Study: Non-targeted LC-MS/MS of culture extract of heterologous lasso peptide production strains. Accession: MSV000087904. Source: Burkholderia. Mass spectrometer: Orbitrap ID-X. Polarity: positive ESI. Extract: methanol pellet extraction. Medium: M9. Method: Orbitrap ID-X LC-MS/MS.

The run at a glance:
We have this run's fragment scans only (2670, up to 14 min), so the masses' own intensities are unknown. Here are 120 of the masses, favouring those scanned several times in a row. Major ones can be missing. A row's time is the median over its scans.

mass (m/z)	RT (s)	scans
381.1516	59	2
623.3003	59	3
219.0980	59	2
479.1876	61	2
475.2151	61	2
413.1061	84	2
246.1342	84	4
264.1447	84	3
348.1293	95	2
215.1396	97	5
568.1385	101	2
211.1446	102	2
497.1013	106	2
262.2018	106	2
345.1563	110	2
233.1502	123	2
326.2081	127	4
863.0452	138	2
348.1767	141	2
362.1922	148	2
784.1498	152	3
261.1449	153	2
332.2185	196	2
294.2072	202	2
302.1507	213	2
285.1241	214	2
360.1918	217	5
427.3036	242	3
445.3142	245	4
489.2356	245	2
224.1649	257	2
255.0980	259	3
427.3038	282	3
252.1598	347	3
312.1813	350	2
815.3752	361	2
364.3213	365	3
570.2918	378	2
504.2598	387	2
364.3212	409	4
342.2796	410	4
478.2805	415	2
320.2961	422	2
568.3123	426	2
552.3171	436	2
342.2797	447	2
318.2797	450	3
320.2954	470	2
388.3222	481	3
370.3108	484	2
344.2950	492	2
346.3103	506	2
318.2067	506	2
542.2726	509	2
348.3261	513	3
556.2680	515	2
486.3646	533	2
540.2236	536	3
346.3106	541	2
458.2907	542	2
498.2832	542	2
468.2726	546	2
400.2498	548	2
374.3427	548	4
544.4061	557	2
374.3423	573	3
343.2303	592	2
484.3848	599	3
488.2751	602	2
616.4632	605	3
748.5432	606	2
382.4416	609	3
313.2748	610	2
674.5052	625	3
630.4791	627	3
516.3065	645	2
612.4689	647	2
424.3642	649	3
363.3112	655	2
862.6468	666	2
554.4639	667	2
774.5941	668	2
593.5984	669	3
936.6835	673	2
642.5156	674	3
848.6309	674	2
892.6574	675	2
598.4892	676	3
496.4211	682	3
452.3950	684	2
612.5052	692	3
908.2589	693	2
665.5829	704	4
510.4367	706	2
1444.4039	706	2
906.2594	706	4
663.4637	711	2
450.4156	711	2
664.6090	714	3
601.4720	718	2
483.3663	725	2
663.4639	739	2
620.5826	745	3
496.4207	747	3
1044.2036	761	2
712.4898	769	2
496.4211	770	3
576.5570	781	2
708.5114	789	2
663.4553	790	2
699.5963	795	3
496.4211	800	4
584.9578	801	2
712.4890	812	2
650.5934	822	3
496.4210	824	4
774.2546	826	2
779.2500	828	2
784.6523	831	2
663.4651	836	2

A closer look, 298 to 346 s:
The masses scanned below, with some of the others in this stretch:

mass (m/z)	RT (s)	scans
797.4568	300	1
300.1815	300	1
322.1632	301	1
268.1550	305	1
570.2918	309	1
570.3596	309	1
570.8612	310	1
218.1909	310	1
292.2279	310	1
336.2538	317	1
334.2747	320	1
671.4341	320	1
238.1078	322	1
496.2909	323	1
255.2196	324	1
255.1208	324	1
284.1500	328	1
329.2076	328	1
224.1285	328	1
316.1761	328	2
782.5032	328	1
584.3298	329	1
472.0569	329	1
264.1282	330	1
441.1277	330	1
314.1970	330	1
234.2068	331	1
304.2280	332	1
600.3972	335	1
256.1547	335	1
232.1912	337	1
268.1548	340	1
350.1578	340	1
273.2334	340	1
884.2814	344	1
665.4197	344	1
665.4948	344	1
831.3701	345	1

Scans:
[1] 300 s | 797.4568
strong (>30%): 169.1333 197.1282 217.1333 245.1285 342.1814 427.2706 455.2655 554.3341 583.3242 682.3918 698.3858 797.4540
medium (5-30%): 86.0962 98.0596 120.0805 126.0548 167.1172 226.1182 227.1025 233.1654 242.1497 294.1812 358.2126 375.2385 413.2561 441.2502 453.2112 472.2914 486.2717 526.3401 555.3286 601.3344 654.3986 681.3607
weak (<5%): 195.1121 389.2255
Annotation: Likely formula C40H60N8O9 ([M+H]+, ion C40H61N8O9+).
Structure candidates for C40H60N8O9 [M+H]+, most likely first:
- CC(C)CC(NC(=O)C(Cc1ccccc1)NC(=O)C1CCCN1C(=O)C1CCCN1C(=O)C(N)C(C)C)C(=O)NC(CCC(N)=O)C(=O)N1CCCC1C(=O)O: 12%
- none of these: 88%
Peaks:
- 86.0962 C5H12N+
- 98.0596 C5H8NO+
- 120.0805 C8H10N+
- 126.0548 C6H8NO2+
- 167.1172 C9H15N2O+
- 169.1333 C9H17N2O+
- 195.1121 C10H15N2O2+
- 197.1282 C10H17N2O2+
- 217.1333 C13H17N2O+
- 226.1182 C10H16N3O3+
- 227.1025 C10H15N2O4+
- 233.1654 C14H21N2O+
- 242.1497 C11H20N3O3+
- 245.1285 C14H17N2O2+
- 294.1812 C15H24N3O3+
- 342.1814 C19H24N3O3+
- 358.2126 C20H28N3O3+
- 681.3607 C35H49N6O8+
- 698.3858 C35H52N7O8+ (C5H9NO lost)
- 797.4540 C40H61N8O9+ precursor

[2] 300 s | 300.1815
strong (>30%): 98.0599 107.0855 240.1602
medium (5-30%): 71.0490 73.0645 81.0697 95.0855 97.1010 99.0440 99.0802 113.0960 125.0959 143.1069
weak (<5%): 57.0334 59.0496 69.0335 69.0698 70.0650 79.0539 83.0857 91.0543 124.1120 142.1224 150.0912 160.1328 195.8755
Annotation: Composition C15H26NO5+; not identified further.
Peaks:
- 71.0490 C4H7O+
- 73.0645 C4H9O+
- 79.0539 C6H7+
- 81.0697 C6H9+
- 83.0857 C6H11+
- 95.0855 C7H11+
- 97.1010 C7H13+
- 98.0599 C5H8NO+
- 99.0440 C5H7O2+
- 99.0802 C6H11O+
- 107.0855 C8H11+
- 113.0960 C7H13O+
- 125.0959 C8H13O+
- 143.1069 C8H15O2+
- 240.1602 C13H22NO3+ (C2H4O2 lost)

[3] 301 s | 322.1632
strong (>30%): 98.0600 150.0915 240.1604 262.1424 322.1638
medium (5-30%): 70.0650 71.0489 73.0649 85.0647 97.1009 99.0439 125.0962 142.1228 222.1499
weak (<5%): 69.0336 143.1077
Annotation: Composition C15H25NNaO5+; not identified further. This ion alone may not settle the call.
Peaks:
- 69.0336 C4H5O+
- 70.0650 C4H8N+
- 71.0489 C4H7O+
- 73.0649 C4H9O+
- 85.0647 C5H9O+
- 97.1009 C7H13+
- 98.0600 C5H8NO+
- 99.0439 C5H7O2+
- 125.0962 C8H13O+
- 142.1228 C8H16NO+
- 150.0915 C9H12NO+
- 262.1424 C13H21NNaO3+ (C2H4O2 lost)
- 322.1638 C15H25NNaO5+ precursor

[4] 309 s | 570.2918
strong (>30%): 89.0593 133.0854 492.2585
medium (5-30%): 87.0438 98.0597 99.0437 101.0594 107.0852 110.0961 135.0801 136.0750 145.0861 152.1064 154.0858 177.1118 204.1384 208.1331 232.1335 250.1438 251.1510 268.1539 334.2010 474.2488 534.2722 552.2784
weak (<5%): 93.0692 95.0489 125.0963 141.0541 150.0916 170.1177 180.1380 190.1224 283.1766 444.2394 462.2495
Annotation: Composition C28H44NO11+; not identified further.
Peaks:
- 87.0438 C4H7O2+
- 89.0593 C4H9O2+
- 98.0597 C5H8NO+
- 99.0437 C5H7O2+
- 101.0594 C5H9O2+
- 107.0852 C8H11+
- 110.0961 C7H12N+
- 133.0854 C6H13O3+
- 135.0801 C9H11O+
- 136.0750 C8H10NO+
- 141.0541 C7H9O3+
- 145.0861 C7H13O3+
- 152.1064 C9H14NO+
- 154.0858 C8H12NO2+
- 170.1177 C9H16NO2+
- 177.1118 C8H17O4+
- 180.1380 C11H18NO+
- 204.1384 C13H18NO+
- 208.1331 C12H18NO2+
- 232.1335 C14H18NO2+
- 250.1438 C14H20NO3+
- 268.1539 C14H22NO4+
- 334.2010 C19H28NO4+
- 444.2394 C25H34NO6+
- 462.2495 C25H36NO7+
- 474.2488 C26H36NO7+
- 492.2585 C26H38NO8+ (C2H6O3 lost)
- 552.2784 C28H42NO10+ (H2O lost)

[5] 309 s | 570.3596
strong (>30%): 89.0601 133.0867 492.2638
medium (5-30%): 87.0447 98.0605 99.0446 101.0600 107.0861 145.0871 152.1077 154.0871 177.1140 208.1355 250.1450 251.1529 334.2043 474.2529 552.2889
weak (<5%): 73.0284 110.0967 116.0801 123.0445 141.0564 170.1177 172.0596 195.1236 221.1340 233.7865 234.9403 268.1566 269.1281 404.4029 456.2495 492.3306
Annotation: Fragments with one fitting formula: 107.0861 C8H11+, 101.0600 C5H9O2+, 99.0446 C5H7O2+, 98.0605 C5H8NO+, 89.0601 C4H9O2+, 87.0447 C4H7O2+. Possible markers: 89.0601 (polyethylene glycol unit).

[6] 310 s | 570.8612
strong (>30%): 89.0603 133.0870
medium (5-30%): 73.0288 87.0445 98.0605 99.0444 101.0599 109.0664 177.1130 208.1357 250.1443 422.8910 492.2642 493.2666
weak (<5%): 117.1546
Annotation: Fragments with one fitting formula: 101.0599 C5H9O2+, 99.0444 C5H7O2+, 98.0605 C5H8NO+, 89.0603 C4H9O2+, 87.0445 C4H7O2+, 73.0288 C3H5O2+. Possible markers: 89.0603 (polyethylene glycol unit).

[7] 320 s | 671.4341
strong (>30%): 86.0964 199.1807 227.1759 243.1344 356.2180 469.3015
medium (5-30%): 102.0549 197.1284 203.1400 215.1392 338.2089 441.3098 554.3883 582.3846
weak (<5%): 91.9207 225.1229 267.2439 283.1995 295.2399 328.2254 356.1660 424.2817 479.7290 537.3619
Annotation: Best ion formula, uncertain: C32H59N6O9+.
Structure candidates for C32H58N6O9 [M+H]+, most likely first:
- CCC(C)C(N)C(=O)NC(C)C(=O)NC(CCC(=O)O)C(=O)NC(CC(C)C)C(=O)NC(CC(C)C)C(=O)NC(CC(C)C)C(=O)O (in silico): 13%
- CCC(C)C(NC(=O)C(C)NC(=O)C(NC(=O)CNC(=O)C(CC(C)C)NC(=O)C(CC(C)C)NC(=O)C(C)O)C(C)CC)C(=O)O (in silico): 4%
- none of these: 83%
Peaks:
- 86.0964 C5H12N+
- 102.0549 C4H8NO2+
- 197.1284 C10H17N2O2+
- 199.1807 C11H23N2O+
- 215.1392 C10H19N2O3+
- 227.1759 C12H23N2O2+
- 267.2439 C16H31N2O+
- 356.2180 C17H30N3O5+
- 469.3015 C23H41N4O6+
- 582.3846 C29H52N5O7+ (C3H7NO2 lost)

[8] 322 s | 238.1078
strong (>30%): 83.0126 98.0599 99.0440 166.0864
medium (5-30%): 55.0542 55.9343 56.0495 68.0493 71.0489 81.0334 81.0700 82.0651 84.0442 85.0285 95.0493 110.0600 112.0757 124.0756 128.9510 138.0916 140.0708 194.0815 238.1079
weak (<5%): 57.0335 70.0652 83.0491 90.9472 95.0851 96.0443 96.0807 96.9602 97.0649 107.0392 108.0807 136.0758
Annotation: Composition C12H16NO4+; not identified further.
Peaks:
- 55.0542 C4H7+
- 56.0495 C3H6N+
- 68.0493 C4H6N+
- 70.0652 C4H8N+
- 71.0489 C4H7O+
- 81.0334 C5H5O+
- 81.0700 C6H9+
- 82.0651 C5H8N+
- 83.0126 C4H3O2+
- 83.0491 C5H7O+
- 84.0442 C4H6NO+
- 85.0285 C4H5O2+
- 95.0493 C6H7O+
- 95.0851 C7H11+
- 96.0807 C6H10N+
- 98.0599 C5H8NO+
- 99.0440 C5H7O2+
- 108.0807 C7H10N+
- 110.0600 C6H8NO+
- 112.0757 C6H10NO+
- 124.0756 C7H10NO+
- 138.0916 C8H12NO+
- 140.0708 C7H10NO2+ (C5H6O2 lost)
- 166.0864 C9H12NO2+ (C3H4O2 lost)
- 194.0815 C10H12NO3+ (C2H4O lost)
- 238.1079 C12H16NO4+ precursor

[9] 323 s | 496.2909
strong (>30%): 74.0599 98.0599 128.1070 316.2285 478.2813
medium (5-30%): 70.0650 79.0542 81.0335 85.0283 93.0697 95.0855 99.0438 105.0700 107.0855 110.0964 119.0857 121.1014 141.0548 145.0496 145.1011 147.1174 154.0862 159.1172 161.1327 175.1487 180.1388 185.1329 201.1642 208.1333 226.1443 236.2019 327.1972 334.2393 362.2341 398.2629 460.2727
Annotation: Composition C26H42NO8+; not identified further.
Peaks:
- 70.0650 C4H8N+
- 74.0599 C3H8NO+
- 79.0542 C6H7+
- 81.0335 C5H5O+
- 85.0283 C4H5O2+
- 93.0697 C7H9+
- 95.0855 C7H11+
- 98.0599 C5H8NO+
- 99.0438 C5H7O2+
- 105.0700 C8H9+
- 107.0855 C8H11+
- 110.0964 C7H12N+
- 119.0857 C9H11+
- 121.1014 C9H13+
- 128.1070 C7H14NO+
- 141.0548 C7H9O3+
- 145.0496 C6H9O4+
- 145.1011 C11H13+
- 147.1174 C11H15+
- 154.0862 C8H12NO2+
- 159.1172 C12H15+
- 161.1327 C12H17+
- 175.1487 C13H19+
- 180.1388 C11H18NO+
- 185.1329 C14H17+
- 201.1642 C15H21+
- 208.1333 C12H18NO2+
- 226.1443 C12H20NO3+
- 478.2813 C26H40NO7+ (H2O lost)

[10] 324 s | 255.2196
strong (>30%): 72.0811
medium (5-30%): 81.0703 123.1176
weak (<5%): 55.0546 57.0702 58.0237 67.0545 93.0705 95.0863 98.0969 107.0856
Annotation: Fragments with one fitting formula: 72.0811 C4H10N+.

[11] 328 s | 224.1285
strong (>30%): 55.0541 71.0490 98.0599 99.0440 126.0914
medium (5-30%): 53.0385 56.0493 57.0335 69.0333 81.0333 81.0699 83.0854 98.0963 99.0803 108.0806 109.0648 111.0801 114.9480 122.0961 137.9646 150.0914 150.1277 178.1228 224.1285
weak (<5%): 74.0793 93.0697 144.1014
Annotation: Composition C12H18NO3+; not identified further.
Peaks:
- 53.0385 C4H5+
- 55.0541 C4H7+
- 56.0493 C3H6N+
- 57.0335 C3H5O+
- 69.0333 C4H5O+
- 71.0490 C4H7O+
- 81.0333 C5H5O+
- 81.0699 C6H9+
- 83.0854 C6H11+
- 93.0697 C7H9+
- 98.0599 C5H8NO+
- 98.0963 C6H12N+
- 99.0440 C5H7O2+
- 99.0803 C6H11O+
- 108.0806 C7H10N+
- 109.0648 C7H9O+
- 111.0801 C7H11O+
- 122.0961 C8H12N+
- 126.0914 C7H12NO+ (C5H6O2 lost)
- 144.1014 C7H14NO2+ (C5H4O lost)
- 150.0914 C9H12NO+ (C3H6O2 lost)
- 150.1277 C10H16N+ (C2H2O3 lost)
- 178.1228 C11H16NO+ (CH2O2 lost)
- 224.1285 C12H18NO3+ precursor

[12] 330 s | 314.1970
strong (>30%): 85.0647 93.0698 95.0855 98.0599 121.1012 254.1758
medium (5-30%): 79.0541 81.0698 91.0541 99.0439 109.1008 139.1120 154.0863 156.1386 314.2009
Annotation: Composition C16H28NO5+; not identified further.
Peaks:
- 79.0541 C6H7+
- 81.0698 C6H9+
- 85.0647 C5H9O+
- 91.0541 C7H7+
- 93.0698 C7H9+
- 95.0855 C7H11+
- 98.0599 C5H8NO+
- 99.0439 C5H7O2+
- 109.1008 C8H13+
- 121.1012 C9H13+
- 139.1120 C9H15O+
- 154.0863 C8H12NO2+
- 156.1386 C9H18NO+
- 254.1758 C14H24NO3+ (C2H4O2 lost)

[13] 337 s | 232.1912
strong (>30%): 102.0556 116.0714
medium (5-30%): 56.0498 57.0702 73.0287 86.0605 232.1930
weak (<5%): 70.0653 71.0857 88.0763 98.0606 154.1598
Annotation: Likely formula C12H25NO3 ([M+H]+, ion C12H26NO3+).
Peaks:
- 56.0498 C3H6N+
- 57.0702 C4H9+
- 73.0287 C3H5O2+
- 86.0605 C4H8NO+
- 98.0606 C5H8NO+
- 102.0556 C4H8NO2+
- 116.0714 C5H10NO2+
- 154.1598 C10H20N+ (C2H6O3 lost)
- 232.1930 C12H26NO3+ precursor

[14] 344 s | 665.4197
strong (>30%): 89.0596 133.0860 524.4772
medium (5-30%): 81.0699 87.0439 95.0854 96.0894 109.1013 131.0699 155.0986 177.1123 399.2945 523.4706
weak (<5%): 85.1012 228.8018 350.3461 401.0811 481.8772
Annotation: Fragments with one fitting formula: 133.0860 C6H13O3+, 109.1013 C8H13+, 95.0854 C7H11+, 89.0596 C4H9O2+, 87.0439 C4H7O2+, 81.0699 C6H9+. Possible markers: 133.0860 (polyethylene glycol unit), 89.0596 (polyethylene glycol unit).

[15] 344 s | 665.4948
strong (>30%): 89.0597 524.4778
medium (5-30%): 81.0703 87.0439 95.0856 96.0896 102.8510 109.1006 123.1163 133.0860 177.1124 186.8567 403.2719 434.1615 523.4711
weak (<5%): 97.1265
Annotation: Best ion formula, uncertain: C35H71NO8P+. What was isolated is the M+1 isotope of that ion.

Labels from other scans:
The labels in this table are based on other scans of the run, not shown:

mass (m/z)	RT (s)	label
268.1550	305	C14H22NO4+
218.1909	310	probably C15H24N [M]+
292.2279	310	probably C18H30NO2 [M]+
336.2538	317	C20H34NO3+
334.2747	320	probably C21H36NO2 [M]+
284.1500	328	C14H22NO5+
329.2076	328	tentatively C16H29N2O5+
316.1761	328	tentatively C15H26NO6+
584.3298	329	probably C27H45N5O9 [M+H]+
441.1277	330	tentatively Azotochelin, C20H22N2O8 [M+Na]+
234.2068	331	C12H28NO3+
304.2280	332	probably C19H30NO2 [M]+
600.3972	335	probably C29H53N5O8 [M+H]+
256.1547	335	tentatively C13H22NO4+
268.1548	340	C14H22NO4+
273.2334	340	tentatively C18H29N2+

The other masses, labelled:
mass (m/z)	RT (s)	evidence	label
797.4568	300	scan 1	probably C40H60N8O9 [M+H]+
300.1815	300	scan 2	C15H26NO5+
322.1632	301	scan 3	probably C15H25NNaO5+
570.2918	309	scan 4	C28H44NO11+
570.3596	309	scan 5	not assigned
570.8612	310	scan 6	not assigned
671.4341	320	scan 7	tentatively C32H59N6O9+
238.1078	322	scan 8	C12H16NO4+
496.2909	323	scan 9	C26H42NO8+
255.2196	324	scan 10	not assigned
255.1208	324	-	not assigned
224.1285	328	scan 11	C12H18NO3+
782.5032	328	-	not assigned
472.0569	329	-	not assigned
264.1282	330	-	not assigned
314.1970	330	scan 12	C16H28NO5+
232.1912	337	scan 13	probably C12H25NO3 [M+H]+
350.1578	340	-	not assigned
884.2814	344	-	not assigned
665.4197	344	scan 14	not assigned
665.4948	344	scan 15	perhaps an isotope peak of C35H71NO8P+
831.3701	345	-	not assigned